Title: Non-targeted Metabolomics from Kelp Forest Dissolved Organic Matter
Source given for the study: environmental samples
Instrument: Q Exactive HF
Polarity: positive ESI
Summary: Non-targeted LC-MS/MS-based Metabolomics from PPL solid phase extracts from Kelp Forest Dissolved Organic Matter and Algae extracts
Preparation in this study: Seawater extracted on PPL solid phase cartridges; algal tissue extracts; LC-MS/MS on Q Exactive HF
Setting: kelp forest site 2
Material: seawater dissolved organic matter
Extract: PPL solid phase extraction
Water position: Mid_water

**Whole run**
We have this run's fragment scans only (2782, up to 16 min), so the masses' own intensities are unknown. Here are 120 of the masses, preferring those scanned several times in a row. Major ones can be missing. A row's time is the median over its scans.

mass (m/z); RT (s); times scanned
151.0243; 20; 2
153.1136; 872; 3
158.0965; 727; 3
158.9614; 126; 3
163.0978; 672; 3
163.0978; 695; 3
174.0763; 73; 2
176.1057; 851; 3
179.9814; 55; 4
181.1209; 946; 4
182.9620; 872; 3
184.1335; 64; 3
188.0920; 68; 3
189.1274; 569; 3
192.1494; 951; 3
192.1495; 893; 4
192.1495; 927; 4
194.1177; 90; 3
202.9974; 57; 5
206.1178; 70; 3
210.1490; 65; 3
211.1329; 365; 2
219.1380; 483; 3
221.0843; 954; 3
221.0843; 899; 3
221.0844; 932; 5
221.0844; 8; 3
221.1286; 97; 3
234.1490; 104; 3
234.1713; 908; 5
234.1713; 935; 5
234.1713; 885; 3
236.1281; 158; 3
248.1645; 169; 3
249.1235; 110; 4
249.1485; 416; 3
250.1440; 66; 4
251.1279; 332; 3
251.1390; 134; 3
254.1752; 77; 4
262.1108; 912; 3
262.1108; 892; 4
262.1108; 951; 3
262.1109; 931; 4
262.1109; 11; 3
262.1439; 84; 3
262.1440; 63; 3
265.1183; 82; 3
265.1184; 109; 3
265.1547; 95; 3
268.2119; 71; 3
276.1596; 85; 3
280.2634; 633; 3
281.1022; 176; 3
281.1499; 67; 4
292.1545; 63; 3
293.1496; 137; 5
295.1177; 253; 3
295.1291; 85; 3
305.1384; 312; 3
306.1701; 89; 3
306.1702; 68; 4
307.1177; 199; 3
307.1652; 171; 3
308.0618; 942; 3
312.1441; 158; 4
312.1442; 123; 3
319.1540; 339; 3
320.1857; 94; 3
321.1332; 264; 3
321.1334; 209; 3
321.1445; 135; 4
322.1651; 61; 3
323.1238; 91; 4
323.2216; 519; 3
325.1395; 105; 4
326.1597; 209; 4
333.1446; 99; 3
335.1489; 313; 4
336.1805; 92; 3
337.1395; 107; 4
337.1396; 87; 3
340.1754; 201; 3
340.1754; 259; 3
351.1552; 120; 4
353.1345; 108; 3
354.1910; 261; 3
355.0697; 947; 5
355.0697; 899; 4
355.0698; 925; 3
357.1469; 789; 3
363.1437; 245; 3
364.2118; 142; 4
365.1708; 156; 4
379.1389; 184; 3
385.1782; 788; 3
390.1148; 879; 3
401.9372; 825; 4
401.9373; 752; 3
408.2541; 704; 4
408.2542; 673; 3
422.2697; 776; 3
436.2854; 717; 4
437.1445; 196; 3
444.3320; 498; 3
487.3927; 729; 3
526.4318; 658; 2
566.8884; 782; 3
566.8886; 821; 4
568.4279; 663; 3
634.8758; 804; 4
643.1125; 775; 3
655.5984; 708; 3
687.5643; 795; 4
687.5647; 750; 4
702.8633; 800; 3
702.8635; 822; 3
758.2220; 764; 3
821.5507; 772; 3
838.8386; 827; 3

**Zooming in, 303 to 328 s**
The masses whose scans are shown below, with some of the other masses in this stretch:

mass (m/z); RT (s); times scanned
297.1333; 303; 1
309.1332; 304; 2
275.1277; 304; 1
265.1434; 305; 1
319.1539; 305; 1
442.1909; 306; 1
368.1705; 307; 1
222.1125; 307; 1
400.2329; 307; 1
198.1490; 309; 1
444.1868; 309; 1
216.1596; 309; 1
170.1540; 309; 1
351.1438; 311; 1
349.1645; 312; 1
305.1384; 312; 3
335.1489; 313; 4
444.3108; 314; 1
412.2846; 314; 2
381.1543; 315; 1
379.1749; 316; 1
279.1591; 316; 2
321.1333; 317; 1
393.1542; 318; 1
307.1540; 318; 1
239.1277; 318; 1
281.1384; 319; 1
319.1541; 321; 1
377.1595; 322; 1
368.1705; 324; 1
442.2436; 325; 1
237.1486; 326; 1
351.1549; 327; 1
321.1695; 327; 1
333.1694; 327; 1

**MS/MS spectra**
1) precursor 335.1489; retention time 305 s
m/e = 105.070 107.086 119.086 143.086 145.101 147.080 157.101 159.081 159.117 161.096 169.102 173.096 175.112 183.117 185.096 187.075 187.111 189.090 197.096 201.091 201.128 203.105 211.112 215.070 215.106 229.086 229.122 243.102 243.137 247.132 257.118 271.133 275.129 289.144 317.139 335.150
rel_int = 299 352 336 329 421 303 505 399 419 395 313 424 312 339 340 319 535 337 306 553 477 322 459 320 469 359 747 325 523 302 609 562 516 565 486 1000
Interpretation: Likely formula C18H22O6 ([M+H]+, ion C18H23O6+).
Peaks: 105.070 C8H9+; 107.086 C8H11+; 119.086 C9H11+; 143.086 C11H11+; 145.101 C11H13+; 147.080 C10H11O+; 157.101 C12H13+; 159.081 C11H11O+; 159.117 C12H15+; 161.096 C11H13O+; 169.102 C13H13+; 173.096 C12H13O+; 175.112 C12H15O+; 183.117 C14H15+; 185.096 C13H13O+; 187.075 C12H11O2+; 187.111 C13H15O+; 197.096 C14H13O+; 201.091 C13H13O2+; 201.128 C14H17O+; 211.112 C15H15O+; 215.106 C14H15O2+; 229.086 C14H13O3+; 229.122 C15H17O2+; 243.102 C15H15O3+; 257.118 C16H17O3+; 271.133 C17H19O3+; 275.129 C16H19O4+; 289.144 C17H21O4+; 317.139 C18H21O5+; 335.150 C18H23O6+ precursor

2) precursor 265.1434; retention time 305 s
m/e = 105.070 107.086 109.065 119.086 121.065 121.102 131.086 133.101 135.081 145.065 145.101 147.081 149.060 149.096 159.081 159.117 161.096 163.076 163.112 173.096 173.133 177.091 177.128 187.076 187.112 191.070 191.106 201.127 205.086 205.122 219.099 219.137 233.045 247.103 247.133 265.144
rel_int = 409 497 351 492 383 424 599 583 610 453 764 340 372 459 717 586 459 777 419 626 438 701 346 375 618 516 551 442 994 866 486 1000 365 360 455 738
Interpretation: Likely formula C15H20O4 ([M+H]+, ion C15H21O4+).
Peaks: 105.070 C8H9+; 107.086 C8H11+; 109.065 C7H9O+; 119.086 C9H11+; 121.065 C8H9O+; 121.102 C9H13+; 131.086 C10H11+; 133.101 C10H13+; 135.081 C9H11O+; 145.065 C10H9O+; 145.101 C11H13+; 147.081 C10H11O+; 149.060 C9H9O2+; 149.096 C10H13O+; 159.081 C11H11O+; 159.117 C12H15+; 161.096 C11H13O+; 163.076 C10H11O2+; 163.112 C11H15O+; 173.096 C12H13O+; 173.133 C13H17+; 177.091 C11H13O2+; 177.128 C12H17O+; 187.076 C12H11O2+; 187.112 C13H15O+; 191.070 C11H11O3+; 191.106 C12H15O2+; 201.127 C14H17O+; 205.086 C12H13O3+; 247.133 C15H19O3+; 265.144 C15H21O4+ precursor

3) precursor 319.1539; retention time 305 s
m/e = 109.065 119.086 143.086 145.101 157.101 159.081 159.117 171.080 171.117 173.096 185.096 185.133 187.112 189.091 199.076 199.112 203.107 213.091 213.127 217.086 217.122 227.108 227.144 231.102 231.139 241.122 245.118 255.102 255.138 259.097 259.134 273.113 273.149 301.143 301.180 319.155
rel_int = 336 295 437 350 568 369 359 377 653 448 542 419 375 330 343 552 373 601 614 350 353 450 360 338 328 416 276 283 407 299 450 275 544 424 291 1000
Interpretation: Likely formula C18H22O5 ([M+H]+, ion C18H23O5+).
Peaks: 109.065 C7H9O+; 119.086 C9H11+; 143.086 C11H11+; 145.101 C11H13+; 157.101 C12H13+; 159.081 C11H11O+; 159.117 C12H15+; 171.080 C12H11O+; 171.117 C13H15+; 173.096 C12H13O+; 185.096 C13H13O+; 185.133 C14H17+; 187.112 C13H15O+; 189.091 C12H13O2+; 199.076 C13H11O2+; 199.112 C14H15O+; 203.107 C13H15O2+; 213.091 C14H13O2+; 217.086 C13H13O3+; 227.108 C15H15O2+; 227.144 C16H19O+; 231.102 C14H15O3+; 231.139 C15H19O2+; 241.122 C16H17O2+; 245.118 C15H17O3+; 255.102 C16H15O3+; 255.138 C17H19O2+; 259.097 C15H15O4+; 259.134 C16H19O3+; 273.113 C16H17O4+; 273.149 C17H21O3+; 319.155 C18H23O5+ precursor

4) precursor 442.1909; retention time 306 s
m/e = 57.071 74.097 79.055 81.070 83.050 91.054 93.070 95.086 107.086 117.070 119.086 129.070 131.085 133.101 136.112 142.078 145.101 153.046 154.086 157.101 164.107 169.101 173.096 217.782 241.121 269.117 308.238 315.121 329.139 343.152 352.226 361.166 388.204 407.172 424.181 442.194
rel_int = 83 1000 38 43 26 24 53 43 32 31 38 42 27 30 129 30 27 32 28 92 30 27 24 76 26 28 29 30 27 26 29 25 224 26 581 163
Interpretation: Mass differences fit H2O to 424.181. Low-mass fragments fit 157.101 C12H13+, 136.112 C9H14N+, 93.070 C7H9+, 74.097 C4H12N+. No formula scored well. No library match.

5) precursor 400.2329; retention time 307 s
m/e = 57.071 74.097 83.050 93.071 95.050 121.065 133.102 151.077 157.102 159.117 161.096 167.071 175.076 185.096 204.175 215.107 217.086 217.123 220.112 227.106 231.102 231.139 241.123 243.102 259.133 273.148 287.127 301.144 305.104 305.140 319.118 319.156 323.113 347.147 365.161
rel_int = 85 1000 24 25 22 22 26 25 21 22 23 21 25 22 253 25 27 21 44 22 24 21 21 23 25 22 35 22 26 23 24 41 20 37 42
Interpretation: Tentative formulas, best first: C20H34NO7+, score 0.75. If C20H34NO7+: peaks explained: 319.156 C18H23O5+, 220.112 C16H14N+, 204.175 C14H22N+, 57.071 C4H9+. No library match.

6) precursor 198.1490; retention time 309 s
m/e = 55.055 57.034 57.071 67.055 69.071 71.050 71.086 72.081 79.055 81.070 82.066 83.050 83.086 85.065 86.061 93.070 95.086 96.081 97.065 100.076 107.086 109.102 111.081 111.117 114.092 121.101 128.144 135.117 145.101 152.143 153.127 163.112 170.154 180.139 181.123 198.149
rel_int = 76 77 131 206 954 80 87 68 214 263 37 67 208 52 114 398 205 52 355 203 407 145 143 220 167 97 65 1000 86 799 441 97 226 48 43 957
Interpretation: The ion is C11H20NO2+.
Peaks: 55.055 C4H7+; 57.034 C3H5O+; 57.071 C4H9+; 67.055 C5H7+; 69.071 C5H9+; 71.050 C4H7O+; 71.086 C5H11+; 72.081 C4H10N+; 79.055 C6H7+; 81.070 C6H9+; 83.050 C5H7O+; 83.086 C6H11+; 85.065 C5H9O+; 86.061 C4H8NO+; 93.070 C7H9+; 95.086 C7H11+; 96.081 C6H10N+; 97.065 C6H9O+; 100.076 C5H10NO+; 107.086 C8H11+; 109.102 C8H13+; 111.081 C7H11O+; 111.117 C8H15+; 114.092 C6H12NO+; 121.101 C9H13+; 128.144 C8H18N+; 135.117 C10H15+; 145.101 C11H13+; 152.143 C10H18N+; 153.127 C10H17O+; 163.112 C11H15O+; 170.154 C10H20NO+; 180.139 C11H18NO+; 181.123 C11H17O2+; 198.149 C11H20NO2+ precursor

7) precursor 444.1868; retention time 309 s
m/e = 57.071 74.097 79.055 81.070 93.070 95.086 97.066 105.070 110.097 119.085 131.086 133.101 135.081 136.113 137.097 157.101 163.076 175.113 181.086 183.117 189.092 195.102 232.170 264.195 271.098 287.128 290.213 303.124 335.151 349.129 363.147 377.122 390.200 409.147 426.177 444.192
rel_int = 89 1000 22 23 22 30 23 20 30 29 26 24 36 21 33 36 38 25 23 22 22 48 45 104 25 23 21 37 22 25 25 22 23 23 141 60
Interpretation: Precursor ion composition C20H30NO10+; no structure assigned.
Peaks: 57.071 C4H9+; 74.097 C4H12N+; 195.102 C11H15O3+; 232.170 C15H22NO+; 426.177 C20H28NO9+; 444.192 C20H30NO10+ precursor

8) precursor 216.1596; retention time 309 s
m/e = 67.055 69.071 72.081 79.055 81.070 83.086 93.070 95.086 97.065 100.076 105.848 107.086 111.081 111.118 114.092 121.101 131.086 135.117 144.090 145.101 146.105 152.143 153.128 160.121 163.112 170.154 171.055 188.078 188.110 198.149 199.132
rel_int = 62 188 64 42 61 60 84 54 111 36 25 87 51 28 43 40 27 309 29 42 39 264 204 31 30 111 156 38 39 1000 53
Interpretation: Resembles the [M+H]+ spectrum of a known compound (CCCC(C)CC(CN)CC(=O)O, m/z 188.1645); the precursor differs by +CO. (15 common, 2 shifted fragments) That gives C11H21NO3 ([M+H]+). Treat the relationship as a lead only.
Peaks: 67.055 C5H7+; 69.071 C5H9+; 79.055 C6H7+; 81.070 C6H9+; 83.086 C6H11+; 93.070 C7H9+; 95.086 C7H11+; 97.065 C6H9O+; 100.076 C5H10NO+; 107.086 C8H11+; 111.081 C7H11O+; 111.118 C8H15+; 135.117 C10H15+; 152.143 C10H18N+; 153.128 C10H17O+; 163.112 C11H15O+; 170.154 C10H20NO+; 198.149 C11H20NO2+

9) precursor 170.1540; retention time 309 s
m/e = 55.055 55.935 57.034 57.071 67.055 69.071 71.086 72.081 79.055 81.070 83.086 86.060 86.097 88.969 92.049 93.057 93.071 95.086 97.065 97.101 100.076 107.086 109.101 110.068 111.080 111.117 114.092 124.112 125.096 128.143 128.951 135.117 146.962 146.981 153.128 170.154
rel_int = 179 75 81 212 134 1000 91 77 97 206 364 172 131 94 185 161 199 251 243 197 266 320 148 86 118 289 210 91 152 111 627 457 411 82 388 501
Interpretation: Likely formula C10H19NO ([M+H]+, ion C10H20NO+).
Peaks: 55.055 C4H7+; 57.034 C3H5O+; 57.071 C4H9+; 67.055 C5H7+; 69.071 C5H9+; 71.086 C5H11+; 72.081 C4H10N+; 79.055 C6H7+; 81.070 C6H9+; 83.086 C6H11+; 86.060 C4H8NO+; 86.097 C5H12N+; 93.071 C7H9+; 95.086 C7H11+; 97.065 C6H9O+; 97.101 C7H13+; 100.076 C5H10NO+; 107.086 C8H11+; 109.101 C8H13+; 111.080 C7H11O+; 111.117 C8H15+; 114.092 C6H12NO+; 124.112 C8H14N+; 125.096 C8H13O+; 128.143 C8H18N+; 135.117 C10H15+; 153.128 C10H17O+; 170.154 C10H20NO+ precursor

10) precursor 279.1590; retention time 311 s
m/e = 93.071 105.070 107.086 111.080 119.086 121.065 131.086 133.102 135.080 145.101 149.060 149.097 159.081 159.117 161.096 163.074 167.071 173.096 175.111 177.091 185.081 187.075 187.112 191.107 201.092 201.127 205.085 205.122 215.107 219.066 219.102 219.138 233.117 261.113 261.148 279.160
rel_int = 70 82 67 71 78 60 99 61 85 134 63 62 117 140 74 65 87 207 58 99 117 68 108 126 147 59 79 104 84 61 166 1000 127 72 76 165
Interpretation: Likely formula C16H22O4 ([M+H]+, ion C16H23O4+).
Peaks: 93.071 C7H9+; 105.070 C8H9+; 107.086 C8H11+; 111.080 C7H11O+; 119.086 C9H11+; 121.065 C8H9O+; 131.086 C10H11+; 133.102 C10H13+; 135.080 C9H11O+; 145.101 C11H13+; 149.060 C9H9O2+; 149.097 C10H13O+; 159.081 C11H11O+; 159.117 C12H15+; 161.096 C11H13O+; 167.071 C9H11O3+; 173.096 C12H13O+; 175.111 C12H15O+; 177.091 C11H13O2+; 185.081 C9H13O4+; 187.112 C13H15O+; 191.107 C12H15O2+; 201.092 C13H13O2+; 205.122 C13H17O2+; 215.107 C14H15O2+; 219.102 C13H15O3+; 219.138 C14H19O2+; 233.117 C14H17O3+; 261.148 C16H21O3+; 279.160 C16H23O4+ precursor

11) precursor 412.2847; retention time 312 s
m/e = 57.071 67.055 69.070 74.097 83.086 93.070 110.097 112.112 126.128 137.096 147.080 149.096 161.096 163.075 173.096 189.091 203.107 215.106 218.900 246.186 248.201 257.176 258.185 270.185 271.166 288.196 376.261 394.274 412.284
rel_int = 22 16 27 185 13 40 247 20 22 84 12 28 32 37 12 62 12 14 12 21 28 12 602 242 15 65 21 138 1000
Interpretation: The ion is C26H38NO3+.
Peaks: 69.070 C5H9+; 74.097 C4H12N+; 93.070 C7H9+; 110.097 C7H12N+; 137.096 C9H13O+; 149.096 C10H13O+; 161.096 C11H13O+; 163.075 C10H11O2+; 189.091 C12H13O2+; 258.185 C17H24NO+; 270.185 C18H24NO+; 288.196 C18H26NO2+; 412.284 C26H38NO3+ precursor

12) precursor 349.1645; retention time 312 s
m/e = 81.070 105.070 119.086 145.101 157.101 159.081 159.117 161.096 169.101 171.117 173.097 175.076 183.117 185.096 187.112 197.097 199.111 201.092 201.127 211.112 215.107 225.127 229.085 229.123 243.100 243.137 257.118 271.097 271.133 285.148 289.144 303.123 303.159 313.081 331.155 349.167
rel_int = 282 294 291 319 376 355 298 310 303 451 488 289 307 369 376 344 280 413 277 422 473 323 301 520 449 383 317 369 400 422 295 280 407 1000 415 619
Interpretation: Likely formula C19H24O6 ([M+H]+, ion C19H25O6+).
Peaks: 81.070 C6H9+; 105.070 C8H9+; 119.086 C9H11+; 145.101 C11H13+; 157.101 C12H13+; 159.081 C11H11O+; 159.117 C12H15+; 161.096 C11H13O+; 169.101 C13H13+; 171.117 C13H15+; 173.097 C12H13O+; 175.076 C11H11O2+; 183.117 C14H15+; 185.096 C13H13O+; 187.112 C13H15O+; 197.097 C14H13O+; 199.111 C14H15O+; 201.092 C13H13O2+; 211.112 C15H15O+; 215.107 C14H15O2+; 229.123 C15H17O2+; 257.118 C16H17O3+; 271.097 C16H15O4+; 271.133 C17H19O3+; 285.148 C18H21O3+; 289.144 C17H21O4+; 303.123 C17H19O5+; 303.159 C18H23O4+; 331.155 C19H23O5+; 349.167 C19H25O6+ precursor

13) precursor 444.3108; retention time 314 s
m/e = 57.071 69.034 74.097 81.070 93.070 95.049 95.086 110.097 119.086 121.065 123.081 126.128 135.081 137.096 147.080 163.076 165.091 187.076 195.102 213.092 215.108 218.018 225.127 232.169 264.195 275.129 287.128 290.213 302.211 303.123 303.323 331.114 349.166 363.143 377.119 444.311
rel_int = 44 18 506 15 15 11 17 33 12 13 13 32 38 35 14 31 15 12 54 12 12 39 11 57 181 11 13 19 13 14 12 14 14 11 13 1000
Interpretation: Ion formula probably C27H42NO4+.
Peaks: 57.071 C4H9+; 74.097 C4H12N+; 110.097 C7H12N+; 126.128 C8H16N+; 135.081 C9H11O+; 137.096 C9H13O+; 163.076 C10H11O2+; 195.102 C11H15O3+; 232.169 C15H22NO+; 444.311 C27H42NO4+ precursor

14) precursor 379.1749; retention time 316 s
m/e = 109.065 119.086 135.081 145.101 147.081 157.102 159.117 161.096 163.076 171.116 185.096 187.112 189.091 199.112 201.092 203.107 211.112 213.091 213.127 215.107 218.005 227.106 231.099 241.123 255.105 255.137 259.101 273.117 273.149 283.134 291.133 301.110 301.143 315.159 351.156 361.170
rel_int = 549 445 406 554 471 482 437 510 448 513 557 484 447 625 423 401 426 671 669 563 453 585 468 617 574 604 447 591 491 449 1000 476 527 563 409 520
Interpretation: The ion is C20H27O7+.
Peaks: 109.065 C7H9O+; 119.086 C9H11+; 135.081 C9H11O+; 145.101 C11H13+; 147.081 C10H11O+; 157.102 C12H13+; 159.117 C12H15+; 161.096 C11H13O+; 163.076 C10H11O2+; 171.116 C13H15+; 187.112 C13H15O+; 189.091 C12H13O2+; 199.112 C14H15O+; 201.092 C13H13O2+; 203.107 C13H15O2+; 211.112 C15H15O+; 213.091 C14H13O2+; 213.127 C15H17O+; 215.107 C14H15O2+; 241.123 C16H17O2+; 273.149 C17H21O3+; 283.134 C18H19O3+; 315.159 C19H23O4+

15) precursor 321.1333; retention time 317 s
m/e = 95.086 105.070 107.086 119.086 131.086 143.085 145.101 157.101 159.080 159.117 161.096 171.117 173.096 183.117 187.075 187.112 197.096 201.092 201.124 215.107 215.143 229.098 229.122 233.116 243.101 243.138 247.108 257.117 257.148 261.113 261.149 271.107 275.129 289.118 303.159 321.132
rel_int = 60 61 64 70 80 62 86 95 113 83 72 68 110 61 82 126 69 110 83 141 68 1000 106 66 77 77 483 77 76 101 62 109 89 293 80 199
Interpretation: Ion formula probably C17H21O6+. Much of the strong signal is not assigned to this ion.

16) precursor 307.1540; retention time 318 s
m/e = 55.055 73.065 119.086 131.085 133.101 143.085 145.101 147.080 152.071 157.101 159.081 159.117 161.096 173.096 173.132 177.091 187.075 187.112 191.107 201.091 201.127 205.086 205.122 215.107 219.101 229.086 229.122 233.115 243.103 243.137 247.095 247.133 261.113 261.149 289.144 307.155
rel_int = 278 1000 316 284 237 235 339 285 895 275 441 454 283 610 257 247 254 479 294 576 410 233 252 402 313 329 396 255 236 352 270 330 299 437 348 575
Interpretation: The ion is C17H23O5+.
Candidates for C17H22O5 [M+H]+, with the chance of each: 26% Tenulin, CC1CC2OC(=O)C3(C)C2C(OC3(C)O)C2(C)C(=O)C=CC12; 6% CC1CCC2C(=C3CC3)C(=O)OC3OC4(C)CCC1C32OO4; 3% CC(C)(C)C1C2OC(=O)C1C1(C)CC3OC34C(=O)OC2C14C; 65% other
Peaks: 55.055 C4H7+; 73.065 C4H9O+; 119.086 C9H11+; 131.085 C10H11+; 133.101 C10H13+; 143.085 C11H11+; 145.101 C11H13+; 147.080 C10H11O+; 157.101 C12H13+; 159.081 C11H11O+; 159.117 C12H15+; 161.096 C11H13O+; 173.096 C12H13O+; 173.132 C13H17+; 177.091 C11H13O2+; 187.075 C12H11O2+; 187.112 C13H15O+; 191.107 C12H15O2+; 201.091 C13H13O2+; 205.086 C12H13O3+; 205.122 C13H17O2+; 215.107 C14H15O2+; 229.086 C14H13O3+; 229.122 C15H17O2+; 247.133 C15H19O3+; 261.113 C15H17O4+; 261.149 C16H21O3+; 289.144 C17H21O4+; 307.155 C17H23O5+ precursor

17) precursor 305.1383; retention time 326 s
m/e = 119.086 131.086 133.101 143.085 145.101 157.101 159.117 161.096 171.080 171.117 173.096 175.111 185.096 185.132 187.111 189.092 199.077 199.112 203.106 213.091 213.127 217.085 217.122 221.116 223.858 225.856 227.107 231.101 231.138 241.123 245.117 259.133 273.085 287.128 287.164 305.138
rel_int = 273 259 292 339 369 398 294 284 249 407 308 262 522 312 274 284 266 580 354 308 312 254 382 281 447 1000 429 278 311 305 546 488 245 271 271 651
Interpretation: The ion is C17H21O5+.
Peaks: 119.086 C9H11+; 131.086 C10H11+; 133.101 C10H13+; 143.085 C11H11+; 145.101 C11H13+; 157.101 C12H13+; 159.117 C12H15+; 161.096 C11H13O+; 171.080 C12H11O+; 171.117 C13H15+; 173.096 C12H13O+; 175.111 C12H15O+; 185.096 C13H13O+; 185.132 C14H17+; 189.092 C12H13O2+; 199.077 C13H11O2+; 199.112 C14H15O+; 203.106 C13H15O2+; 213.091 C14H13O2+; 217.122 C14H17O2+; 227.107 C15H15O2+; 231.138 C15H19O2+; 241.123 C16H17O2+; 245.117 C15H17O3+; 259.133 C16H19O3+; 305.138 C17H21O5+ precursor

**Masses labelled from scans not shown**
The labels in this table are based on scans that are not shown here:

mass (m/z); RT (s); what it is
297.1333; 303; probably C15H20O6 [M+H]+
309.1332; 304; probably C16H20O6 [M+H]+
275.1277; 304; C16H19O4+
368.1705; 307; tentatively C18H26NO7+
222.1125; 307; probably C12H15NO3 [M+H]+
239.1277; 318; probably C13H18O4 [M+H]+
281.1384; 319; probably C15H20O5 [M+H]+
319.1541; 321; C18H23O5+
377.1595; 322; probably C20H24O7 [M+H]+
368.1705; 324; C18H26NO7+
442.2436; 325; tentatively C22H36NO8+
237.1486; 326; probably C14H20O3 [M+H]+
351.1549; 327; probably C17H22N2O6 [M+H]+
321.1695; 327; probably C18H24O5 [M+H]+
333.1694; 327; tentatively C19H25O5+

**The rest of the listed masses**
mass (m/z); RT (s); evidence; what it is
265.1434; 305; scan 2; probably C15H20O4 [M+H]+
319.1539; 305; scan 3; probably C18H22O5 [M+H]+
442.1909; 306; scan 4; no label
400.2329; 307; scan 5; no label
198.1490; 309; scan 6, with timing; probably [M+H-H2O]+ of the molecule that gives 216.1596 (C11H21NO3)
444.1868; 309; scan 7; C20H30NO10+
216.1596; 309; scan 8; probably C11H21NO3 [M+H]+
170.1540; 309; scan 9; probably C10H19NO [M+H]+
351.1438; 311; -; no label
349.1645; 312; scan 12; probably C19H24O6 [M+H]+
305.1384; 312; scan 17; C17H21O5+
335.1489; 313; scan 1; probably C18H22O6 [M+H]+
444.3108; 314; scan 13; tentatively C27H42NO4+
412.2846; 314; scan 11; C26H38NO3+
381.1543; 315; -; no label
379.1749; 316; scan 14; C20H27O7+
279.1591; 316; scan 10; probably C16H22O4 [M+H]+
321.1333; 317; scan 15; tentatively C17H21O6+ (the spectrum may be mixed)
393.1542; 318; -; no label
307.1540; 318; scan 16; C17H23O5+

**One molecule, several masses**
- At 309 s, 2 masses probably come from one molecule, C11H21NO3: 216.1596 [M+H]+ and 198.1490 [M+H-H2O]+.